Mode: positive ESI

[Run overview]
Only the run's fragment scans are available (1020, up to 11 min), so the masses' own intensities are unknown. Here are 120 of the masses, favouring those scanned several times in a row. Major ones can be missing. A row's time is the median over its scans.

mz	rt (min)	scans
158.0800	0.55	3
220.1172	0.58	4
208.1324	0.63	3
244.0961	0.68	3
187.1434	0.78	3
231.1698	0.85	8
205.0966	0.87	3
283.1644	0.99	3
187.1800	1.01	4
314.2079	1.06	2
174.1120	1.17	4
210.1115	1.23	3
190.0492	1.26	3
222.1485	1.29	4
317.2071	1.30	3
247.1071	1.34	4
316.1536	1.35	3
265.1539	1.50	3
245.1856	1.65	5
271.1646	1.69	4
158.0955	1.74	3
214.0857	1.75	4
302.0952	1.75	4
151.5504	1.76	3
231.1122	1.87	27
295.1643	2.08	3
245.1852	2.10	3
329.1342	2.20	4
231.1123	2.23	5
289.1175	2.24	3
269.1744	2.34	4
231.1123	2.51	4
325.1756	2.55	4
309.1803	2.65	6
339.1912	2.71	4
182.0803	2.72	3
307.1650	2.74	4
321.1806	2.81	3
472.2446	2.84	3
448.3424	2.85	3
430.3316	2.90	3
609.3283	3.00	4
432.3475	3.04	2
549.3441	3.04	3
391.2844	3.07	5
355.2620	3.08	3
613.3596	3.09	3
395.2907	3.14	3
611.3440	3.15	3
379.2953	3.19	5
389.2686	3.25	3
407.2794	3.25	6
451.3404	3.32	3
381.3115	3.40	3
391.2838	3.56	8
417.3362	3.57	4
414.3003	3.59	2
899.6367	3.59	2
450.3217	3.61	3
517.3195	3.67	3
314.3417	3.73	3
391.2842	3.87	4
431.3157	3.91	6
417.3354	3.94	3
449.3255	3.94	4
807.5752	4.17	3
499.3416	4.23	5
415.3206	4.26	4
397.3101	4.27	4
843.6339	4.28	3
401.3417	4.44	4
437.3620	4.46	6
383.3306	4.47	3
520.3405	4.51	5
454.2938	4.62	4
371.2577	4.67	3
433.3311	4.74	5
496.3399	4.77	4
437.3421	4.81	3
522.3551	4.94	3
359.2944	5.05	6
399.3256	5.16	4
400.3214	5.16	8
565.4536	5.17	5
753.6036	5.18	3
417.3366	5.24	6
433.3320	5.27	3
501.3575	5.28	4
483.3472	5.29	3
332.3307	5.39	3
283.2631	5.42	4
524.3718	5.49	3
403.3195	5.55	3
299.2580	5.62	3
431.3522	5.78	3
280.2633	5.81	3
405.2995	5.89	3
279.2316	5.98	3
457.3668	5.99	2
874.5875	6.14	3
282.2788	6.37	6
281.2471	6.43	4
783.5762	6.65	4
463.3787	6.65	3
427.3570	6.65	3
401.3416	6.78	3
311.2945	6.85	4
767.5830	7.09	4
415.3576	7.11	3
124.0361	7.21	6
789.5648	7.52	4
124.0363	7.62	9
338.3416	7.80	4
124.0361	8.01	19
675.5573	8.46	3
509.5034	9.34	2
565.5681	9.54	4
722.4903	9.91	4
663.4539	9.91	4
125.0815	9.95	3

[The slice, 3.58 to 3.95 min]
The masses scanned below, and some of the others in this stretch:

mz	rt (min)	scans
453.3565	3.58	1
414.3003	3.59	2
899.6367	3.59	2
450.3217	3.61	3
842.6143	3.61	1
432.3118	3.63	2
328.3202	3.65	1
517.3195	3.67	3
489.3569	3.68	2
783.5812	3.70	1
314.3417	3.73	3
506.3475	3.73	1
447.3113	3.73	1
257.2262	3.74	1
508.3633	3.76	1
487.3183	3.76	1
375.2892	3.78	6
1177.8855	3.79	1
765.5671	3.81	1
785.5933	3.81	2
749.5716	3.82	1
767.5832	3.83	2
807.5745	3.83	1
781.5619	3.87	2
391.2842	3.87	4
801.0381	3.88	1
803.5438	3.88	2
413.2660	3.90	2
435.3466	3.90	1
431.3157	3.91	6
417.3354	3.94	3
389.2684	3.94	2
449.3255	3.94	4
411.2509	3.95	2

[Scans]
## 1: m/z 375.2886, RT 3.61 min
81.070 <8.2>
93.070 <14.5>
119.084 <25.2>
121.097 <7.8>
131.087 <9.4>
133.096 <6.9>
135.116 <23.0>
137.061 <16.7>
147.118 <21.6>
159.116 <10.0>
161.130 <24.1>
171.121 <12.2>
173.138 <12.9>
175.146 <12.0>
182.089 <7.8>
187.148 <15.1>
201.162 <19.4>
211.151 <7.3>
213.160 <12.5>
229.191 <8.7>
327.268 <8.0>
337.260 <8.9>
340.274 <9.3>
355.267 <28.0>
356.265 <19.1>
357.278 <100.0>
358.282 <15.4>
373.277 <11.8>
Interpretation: Composition C24H39O3+; not identified further. (p = 1.00). Likely class: Steroids and steroid derivatives.
Annotated peaks:
  81.070: C6H9+
  93.070: C7H9+
  119.084: C9H11+
  135.116: C10H15+
  159.116: C12H15+
  187.148: C14H19+
  201.162: C15H21+
  327.268: C23H35O+ (loss of CH4O2)
  357.278: C24H37O2+ (loss of H2O)

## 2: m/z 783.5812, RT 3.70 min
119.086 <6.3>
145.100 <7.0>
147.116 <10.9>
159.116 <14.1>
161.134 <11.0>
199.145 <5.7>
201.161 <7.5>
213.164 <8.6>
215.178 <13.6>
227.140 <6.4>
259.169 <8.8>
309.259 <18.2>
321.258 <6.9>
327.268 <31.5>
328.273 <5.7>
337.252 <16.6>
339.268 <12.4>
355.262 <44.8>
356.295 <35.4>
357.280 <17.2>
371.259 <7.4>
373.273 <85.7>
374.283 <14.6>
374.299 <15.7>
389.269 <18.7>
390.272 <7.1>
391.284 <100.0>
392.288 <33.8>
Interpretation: Small ions: 159.116 C12H15+, 147.116 C11H15+, 119.086 C9H11+.

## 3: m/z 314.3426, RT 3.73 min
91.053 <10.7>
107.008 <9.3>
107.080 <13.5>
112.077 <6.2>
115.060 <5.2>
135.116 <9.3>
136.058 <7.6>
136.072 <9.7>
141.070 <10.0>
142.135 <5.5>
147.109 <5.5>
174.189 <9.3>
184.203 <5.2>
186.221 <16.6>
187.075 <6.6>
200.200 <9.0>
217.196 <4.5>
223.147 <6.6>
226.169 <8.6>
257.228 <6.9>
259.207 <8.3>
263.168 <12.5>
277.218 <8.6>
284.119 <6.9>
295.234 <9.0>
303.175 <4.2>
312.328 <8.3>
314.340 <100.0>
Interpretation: No annotation.

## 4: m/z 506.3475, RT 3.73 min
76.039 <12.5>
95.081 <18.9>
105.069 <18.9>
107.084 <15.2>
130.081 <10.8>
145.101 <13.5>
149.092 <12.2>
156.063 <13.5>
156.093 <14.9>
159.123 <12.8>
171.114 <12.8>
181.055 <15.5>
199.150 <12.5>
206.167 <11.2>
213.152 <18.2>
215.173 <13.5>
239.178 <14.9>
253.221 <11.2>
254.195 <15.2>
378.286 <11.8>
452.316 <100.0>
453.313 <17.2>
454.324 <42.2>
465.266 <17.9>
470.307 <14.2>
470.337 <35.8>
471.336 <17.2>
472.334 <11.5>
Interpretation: Composition C29H48NO6+; not identified further.

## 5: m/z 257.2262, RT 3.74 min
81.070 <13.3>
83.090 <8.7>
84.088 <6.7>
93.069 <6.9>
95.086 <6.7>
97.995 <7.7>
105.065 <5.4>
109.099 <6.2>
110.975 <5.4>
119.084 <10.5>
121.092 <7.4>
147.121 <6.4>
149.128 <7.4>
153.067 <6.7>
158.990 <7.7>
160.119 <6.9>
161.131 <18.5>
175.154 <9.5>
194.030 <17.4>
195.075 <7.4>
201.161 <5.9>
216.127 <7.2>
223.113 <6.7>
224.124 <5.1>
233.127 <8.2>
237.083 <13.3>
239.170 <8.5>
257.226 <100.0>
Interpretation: Tentative composition C19H29+.

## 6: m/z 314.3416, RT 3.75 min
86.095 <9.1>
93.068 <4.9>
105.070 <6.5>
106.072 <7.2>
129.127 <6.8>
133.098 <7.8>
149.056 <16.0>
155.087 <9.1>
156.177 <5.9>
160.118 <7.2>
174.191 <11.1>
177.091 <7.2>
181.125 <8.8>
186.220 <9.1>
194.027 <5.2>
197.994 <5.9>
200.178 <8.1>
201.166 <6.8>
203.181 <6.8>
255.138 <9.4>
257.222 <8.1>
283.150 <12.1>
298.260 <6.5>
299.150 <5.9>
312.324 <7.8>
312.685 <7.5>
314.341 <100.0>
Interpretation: Tentative composition C20H44NO+.

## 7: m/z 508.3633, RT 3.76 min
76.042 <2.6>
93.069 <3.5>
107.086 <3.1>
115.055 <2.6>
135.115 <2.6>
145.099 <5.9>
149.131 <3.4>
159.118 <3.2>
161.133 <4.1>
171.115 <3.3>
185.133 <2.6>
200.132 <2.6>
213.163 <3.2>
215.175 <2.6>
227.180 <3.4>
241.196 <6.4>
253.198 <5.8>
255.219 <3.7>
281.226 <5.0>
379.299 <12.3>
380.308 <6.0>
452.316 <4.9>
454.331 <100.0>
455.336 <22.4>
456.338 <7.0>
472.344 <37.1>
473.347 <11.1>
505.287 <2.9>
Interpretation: Likely formula C29H49NO6 ([M+H]+, ion C29H50NO6+). (p = 0.95). Likely class: Steroids and steroid derivatives.
Annotated peaks:
  379.299: C27H39O+
  454.331: C29H44NO3+ (loss of 3 H2O)

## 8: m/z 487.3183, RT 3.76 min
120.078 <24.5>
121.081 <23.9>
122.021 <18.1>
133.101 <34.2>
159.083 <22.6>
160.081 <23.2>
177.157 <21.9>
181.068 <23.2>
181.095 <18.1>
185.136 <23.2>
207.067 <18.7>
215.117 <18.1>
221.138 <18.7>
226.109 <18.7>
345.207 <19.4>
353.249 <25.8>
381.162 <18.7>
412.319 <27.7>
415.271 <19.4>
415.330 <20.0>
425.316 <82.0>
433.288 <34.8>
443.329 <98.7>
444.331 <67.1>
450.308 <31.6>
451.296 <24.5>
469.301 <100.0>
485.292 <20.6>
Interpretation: Mass differences fit 2 H2O to 451.296, CO2 to 443.329. Small ions: 133.101 C10H13+.

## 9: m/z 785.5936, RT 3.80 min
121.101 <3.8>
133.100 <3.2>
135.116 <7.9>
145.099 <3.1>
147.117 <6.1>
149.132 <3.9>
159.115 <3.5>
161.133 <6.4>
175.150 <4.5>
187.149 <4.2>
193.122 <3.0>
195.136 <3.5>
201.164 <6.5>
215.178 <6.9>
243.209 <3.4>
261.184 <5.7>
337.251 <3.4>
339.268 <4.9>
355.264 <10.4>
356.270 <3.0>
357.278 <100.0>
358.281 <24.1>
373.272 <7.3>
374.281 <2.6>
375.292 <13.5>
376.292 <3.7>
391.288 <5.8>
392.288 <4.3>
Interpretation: Composition C48H81O8+; not identified further. (p = 1.00). Likely class: Steroids and steroid derivatives.
Annotated peaks:
  135.116: C10H15+
  147.117: C11H15+
  161.133: C12H17+
  201.164: C15H21+
  215.178: C16H23+
  261.184: C17H25O2+
  339.268: C24H35O+
  357.278: C24H37O2+
  373.272: C24H37O3+

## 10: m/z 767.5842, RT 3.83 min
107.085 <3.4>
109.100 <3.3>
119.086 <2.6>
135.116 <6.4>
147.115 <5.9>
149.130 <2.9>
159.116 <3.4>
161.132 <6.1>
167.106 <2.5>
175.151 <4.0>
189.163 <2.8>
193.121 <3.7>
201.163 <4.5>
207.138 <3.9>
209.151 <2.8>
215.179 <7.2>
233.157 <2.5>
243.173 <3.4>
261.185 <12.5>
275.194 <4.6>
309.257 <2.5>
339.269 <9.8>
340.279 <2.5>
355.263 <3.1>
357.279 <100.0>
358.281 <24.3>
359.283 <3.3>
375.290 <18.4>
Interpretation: Likely formula C48H78O7 ([M+H]+, ion C48H79O7+). (p = 0.88). Likely class: Steroids and steroid derivatives.
Annotated peaks:
  135.116: C10H15+
  161.132: C12H17+
  201.163: C15H21+
  215.179: C16H23+
  261.185: C17H25O2+
  339.269: C24H35O+
  357.279: C24H37O2+
  375.290: C24H39O3+
Structure candidates for C48H78O7 [M+H]+, most likely first:
  CC(CCC(=O)OC1CCC2(C)C(C1)CC(O)C1C2CCC2(C)C(C(C)CCC(=O)O)CCC12)C1CCC2C3C(O)CC4CC(O)CCC4(C)C3CCC12C, p=0.12
  CC(CCC(=O)OC1CCC2(C)C(CCC3C2CC(O)C2(C)C(C(C)CCC(=O)O)CCC32)C1)C1CCC2C3CCC4CC(O)CCC4(C)C3CC(O)C12C, p=0.08
  CC(CCC(=O)O)C1CCC2C3C(O)CC4CC(OC(=O)CCC(C)C5CCC6C7CCC8CC(O)CCC8(C)C7CC(O)C56C)CCC4(C)C3CCC12C, p=0.03
  CC(CCC(=O)OC1CCC2(C)C(C1)CC(O)C1C2CCC2(C)C(C(C)CCC(=O)O)CCC12)C1CCC2C3CC(O)C4CC(O)CCC4(C)C3CCC12C, p=0.03
  CC(CCC(=O)OC1CC2CC(O)CCC2(C)C2CCC3(C)C(C(C)CCC(=O)O)CCC3C12)C1CCC2C3C(O)CC4CC(O)CCC4(C)C3CCC12C, p=0.03
  something else, p=0.71

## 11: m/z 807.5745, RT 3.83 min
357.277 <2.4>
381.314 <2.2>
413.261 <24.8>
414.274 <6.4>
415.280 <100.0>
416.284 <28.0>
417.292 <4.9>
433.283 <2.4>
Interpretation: Composition C48H80NaO8+; not identified further. (p = 1.00) Likely class: Steroids and steroid derivatives.

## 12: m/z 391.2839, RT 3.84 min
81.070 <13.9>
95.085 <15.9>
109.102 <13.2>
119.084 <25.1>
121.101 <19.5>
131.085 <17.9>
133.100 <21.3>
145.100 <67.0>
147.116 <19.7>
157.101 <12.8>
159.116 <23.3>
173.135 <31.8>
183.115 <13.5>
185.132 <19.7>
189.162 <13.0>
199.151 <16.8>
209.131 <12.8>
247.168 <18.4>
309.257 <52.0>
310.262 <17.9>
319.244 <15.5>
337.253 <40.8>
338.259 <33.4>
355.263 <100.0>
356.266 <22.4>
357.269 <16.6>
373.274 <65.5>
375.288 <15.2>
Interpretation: Tentative: 12-Ketolithocholic acid (C24H38O4, [M+H]+), CC(CCC(=O)O)C1CCC2C3CCC4CC(O)CCC4(C)C3CC(=O)C12C, or a close isomer. Belongs to Steroids and steroid derivatives.
Annotated peaks:
  81.070: C6H9+
  95.085: C7H11+
  121.101: C9H13+
  131.085: C10H11+
  145.100: C11H13+
  147.116: C11H15+
  157.101: C12H13+
  159.116: C12H15+
  185.132: C14H17+
  209.131: C16H17+
  309.257: C23H33+
  338.259: C24H34O+•
  355.263: C24H35O2+ (loss of 2 H2O)
  373.274: C24H37O3+ (loss of H2O)

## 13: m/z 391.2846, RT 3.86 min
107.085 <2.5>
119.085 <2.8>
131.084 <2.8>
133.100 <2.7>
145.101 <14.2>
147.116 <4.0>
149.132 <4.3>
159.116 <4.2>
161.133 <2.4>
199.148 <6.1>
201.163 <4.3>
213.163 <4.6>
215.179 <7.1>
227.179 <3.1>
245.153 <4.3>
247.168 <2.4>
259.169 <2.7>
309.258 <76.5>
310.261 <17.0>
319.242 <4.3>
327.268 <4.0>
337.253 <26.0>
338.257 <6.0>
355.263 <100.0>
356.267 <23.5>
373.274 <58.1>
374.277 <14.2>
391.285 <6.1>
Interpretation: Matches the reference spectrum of 12-Ketolithocholic acid. Formula C24H38O4, ion [M+H]+, structure C12CCC(C(C)CCC(=O)O)C1(C)C(=O)CC1C2CCC2CC(O)CCC21C. (Lipids and lipid-like molecules > Steroids and steroid derivatives).
Annotated peaks:
  145.101: C11H13+
  149.132: C11H17+
  161.133: C12H17+
  199.148: C15H19+
  201.163: C15H21+
  213.163: C16H21+
  215.179: C16H23+
  227.179: C17H23+
  245.153: C16H21O2+
  247.168: C16H23O2+
  259.169: C17H23O2+
  309.258: C23H33+
  319.242: C24H31+
  327.268: C23H35O+ (loss of CH2O2 + H2O)
  337.253: C24H33O+ (loss of 3 H2O)
  355.263: C24H35O2+ (loss of 2 H2O)
  373.274: C24H37O3+ (loss of H2O)
  391.285: C24H39O4+ (precursor)

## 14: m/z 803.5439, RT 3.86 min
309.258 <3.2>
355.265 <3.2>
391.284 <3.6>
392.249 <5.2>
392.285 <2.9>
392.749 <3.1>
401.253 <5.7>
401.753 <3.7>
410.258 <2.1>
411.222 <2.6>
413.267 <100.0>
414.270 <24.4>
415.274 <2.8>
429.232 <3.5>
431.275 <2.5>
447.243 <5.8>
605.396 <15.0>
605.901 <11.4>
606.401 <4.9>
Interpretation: Appears at about the same time as scan 13, and the two masses fit one molecule, C24H38O4, as [M+H]+ there and [2M+Na]+ here. The ion is then C48H76NaO8+.
Annotated peaks:
  401.253: C21H37O7+

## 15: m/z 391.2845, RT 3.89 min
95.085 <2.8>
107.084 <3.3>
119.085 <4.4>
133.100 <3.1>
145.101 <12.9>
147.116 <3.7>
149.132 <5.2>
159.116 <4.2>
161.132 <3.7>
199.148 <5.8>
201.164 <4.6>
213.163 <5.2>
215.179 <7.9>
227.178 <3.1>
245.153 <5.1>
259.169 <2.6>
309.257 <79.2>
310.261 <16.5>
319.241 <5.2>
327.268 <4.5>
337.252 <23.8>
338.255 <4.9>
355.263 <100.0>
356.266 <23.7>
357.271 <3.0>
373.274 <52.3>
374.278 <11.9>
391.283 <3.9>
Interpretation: Putatively 12-Ketolithocholic acid (C24H38O4, [M+H]+): CC(CCC(=O)O)C1CCC2C3CCC4CC(O)CCC4(C)C3CC(=O)C12C. Belongs to Lipids and lipid-like molecules > Steroids and steroid derivatives.
Annotated peaks:
  145.101: C11H13+
  149.132: C11H17+
  161.132: C12H17+
  199.148: C15H19+
  213.163: C16H21+
  215.179: C16H23+
  227.178: C17H23+
  245.153: C16H21O2+
  259.169: C17H23O2+
  309.257: C23H33+
  319.241: C24H31+
  327.268: C23H35O+ (loss of CH2O2 + H2O)
  337.252: C24H33O+ (loss of 3 H2O)
  355.263: C24H35O2+ (loss of 2 H2O)
  373.274: C24H37O3+ (loss of H2O)
  391.283: C24H39O4+ (precursor)

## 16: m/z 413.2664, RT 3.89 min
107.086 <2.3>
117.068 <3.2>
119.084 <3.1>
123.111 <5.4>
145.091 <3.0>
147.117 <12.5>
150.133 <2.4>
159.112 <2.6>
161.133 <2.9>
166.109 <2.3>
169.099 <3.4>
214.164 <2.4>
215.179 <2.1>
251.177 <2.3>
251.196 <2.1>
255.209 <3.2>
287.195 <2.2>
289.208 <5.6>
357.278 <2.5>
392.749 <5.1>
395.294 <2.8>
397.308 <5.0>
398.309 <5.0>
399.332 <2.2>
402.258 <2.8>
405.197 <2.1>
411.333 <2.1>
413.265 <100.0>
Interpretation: Appears at about the same time as scan 13, and together they fit one molecule, C24H38O4, as [M+H]+ there and [M+Na]+ here. So this ion is probably C24H38NaO4+.

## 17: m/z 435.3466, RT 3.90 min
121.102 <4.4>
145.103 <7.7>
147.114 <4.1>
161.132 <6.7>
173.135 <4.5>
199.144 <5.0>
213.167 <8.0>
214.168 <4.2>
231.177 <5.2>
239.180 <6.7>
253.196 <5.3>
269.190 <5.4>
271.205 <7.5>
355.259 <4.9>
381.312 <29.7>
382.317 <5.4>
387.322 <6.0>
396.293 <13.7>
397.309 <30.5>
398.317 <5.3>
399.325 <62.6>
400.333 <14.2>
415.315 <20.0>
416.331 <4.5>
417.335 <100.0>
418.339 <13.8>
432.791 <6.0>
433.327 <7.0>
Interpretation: Composition C27H47O4+; not identified further. (p = 1.00).
Annotated peaks:
  121.102: C9H13+
  161.132: C12H17+
  239.180: C18H23+
  381.312: C27H41O+ (loss of 3 H2O)
  399.325: C27H43O2+ (loss of 2 H2O)
  400.333: C27H44O2+•
  417.335: C27H45O3+ (loss of H2O)

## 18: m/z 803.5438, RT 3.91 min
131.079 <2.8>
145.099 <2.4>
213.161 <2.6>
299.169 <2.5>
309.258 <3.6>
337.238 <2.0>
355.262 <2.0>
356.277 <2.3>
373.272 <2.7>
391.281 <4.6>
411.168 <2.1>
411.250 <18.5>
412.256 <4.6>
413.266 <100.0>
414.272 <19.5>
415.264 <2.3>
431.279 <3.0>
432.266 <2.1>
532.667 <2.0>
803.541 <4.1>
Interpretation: Appears at about the same time as scan 13, and together they fit one molecule, C24H38O4, as [M+H]+ there and [2M+Na]+ here. That would make the ion C48H76NaO8+.

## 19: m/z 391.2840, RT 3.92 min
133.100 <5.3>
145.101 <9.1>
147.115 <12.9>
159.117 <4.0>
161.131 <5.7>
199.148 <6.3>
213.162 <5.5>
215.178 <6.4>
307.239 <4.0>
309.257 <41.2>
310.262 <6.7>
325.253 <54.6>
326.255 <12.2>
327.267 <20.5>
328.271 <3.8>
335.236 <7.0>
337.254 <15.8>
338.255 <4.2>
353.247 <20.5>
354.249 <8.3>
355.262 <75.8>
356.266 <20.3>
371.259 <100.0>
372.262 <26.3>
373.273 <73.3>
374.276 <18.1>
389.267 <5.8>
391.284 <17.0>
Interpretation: Composition C24H39O4+; not identified further. (p = 1.00). Likely class: Steroids and steroid derivatives.
Annotated peaks:
  133.100: C10H13+
  145.101: C11H13+
  147.115: C11H15+
  161.131: C12H17+
  199.148: C15H19+
  213.162: C16H21+
  215.178: C16H23+
  309.257: C23H33+
  325.253: C23H33O+
  327.267: C23H35O+ (loss of CH2O2 + H2O)
  355.262: C24H35O2+ (loss of 2 H2O)
  373.273: C24H37O3+ (loss of H2O)
  391.284: C24H39O4+ (precursor)

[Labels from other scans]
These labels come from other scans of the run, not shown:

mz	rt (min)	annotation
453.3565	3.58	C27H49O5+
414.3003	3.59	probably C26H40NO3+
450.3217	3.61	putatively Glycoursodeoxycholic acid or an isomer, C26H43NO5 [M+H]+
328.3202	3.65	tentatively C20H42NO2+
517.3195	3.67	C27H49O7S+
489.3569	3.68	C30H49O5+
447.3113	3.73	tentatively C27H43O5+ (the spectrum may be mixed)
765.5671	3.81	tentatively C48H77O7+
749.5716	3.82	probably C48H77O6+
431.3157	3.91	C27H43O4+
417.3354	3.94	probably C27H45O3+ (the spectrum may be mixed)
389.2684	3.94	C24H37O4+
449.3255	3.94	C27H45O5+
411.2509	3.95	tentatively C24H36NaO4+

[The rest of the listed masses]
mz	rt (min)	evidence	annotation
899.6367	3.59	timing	probably [2M+H]+ of the molecule that gives 450.3217 (putatively Glycoursodeoxycholic acid or an isomer)
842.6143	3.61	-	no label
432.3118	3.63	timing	probably [M+H-H2O]+ of the molecule that gives 450.3217 (putatively Glycoursodeoxycholic acid or an isomer)
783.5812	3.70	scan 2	no label
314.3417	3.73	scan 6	tentatively C20H44NO+
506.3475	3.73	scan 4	probably C29H48NO6+
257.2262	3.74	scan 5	tentatively C19H29+
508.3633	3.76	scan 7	probably C29H49NO6 [M+H]+
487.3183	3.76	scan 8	no label
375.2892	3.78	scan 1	C24H39O3+
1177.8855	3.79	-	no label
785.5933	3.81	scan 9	C48H81O8+
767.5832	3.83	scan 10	probably C48H78O7 [M+H]+
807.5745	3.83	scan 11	C48H80NaO8+
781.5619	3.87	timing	probably [2M+H]+ of the molecule that gives 391.2842 (putatively 12-Ketolithocholic acid)
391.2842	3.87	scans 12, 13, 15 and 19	putatively 12-Ketolithocholic acid, C24H38O4 [M+H]+
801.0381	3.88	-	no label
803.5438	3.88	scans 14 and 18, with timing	probably [2M+Na]+ of the molecule that gives 391.2842 (putatively 12-Ketolithocholic acid)
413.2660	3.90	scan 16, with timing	probably [M+Na]+ of the molecule that gives 391.2842 (putatively 12-Ketolithocholic acid)
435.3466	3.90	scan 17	C27H47O4+

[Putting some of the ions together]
- At 3.61 min, 3 masses probably come from one molecule, putatively Glycoursodeoxycholic acid or an isomer (C26H43NO5): 450.3217 [M+H]+, 432.3118 [M+H-H2O]+ and 899.6367 [2M+H]+.
- At 3.87 min, 4 masses probably come from one molecule, putatively 12-Ketolithocholic acid (C24H38O4): 391.2842 [M+H]+, 413.2660 [M+Na]+, 781.5619 [2M+H]+ and 803.5438 [2M+Na]+.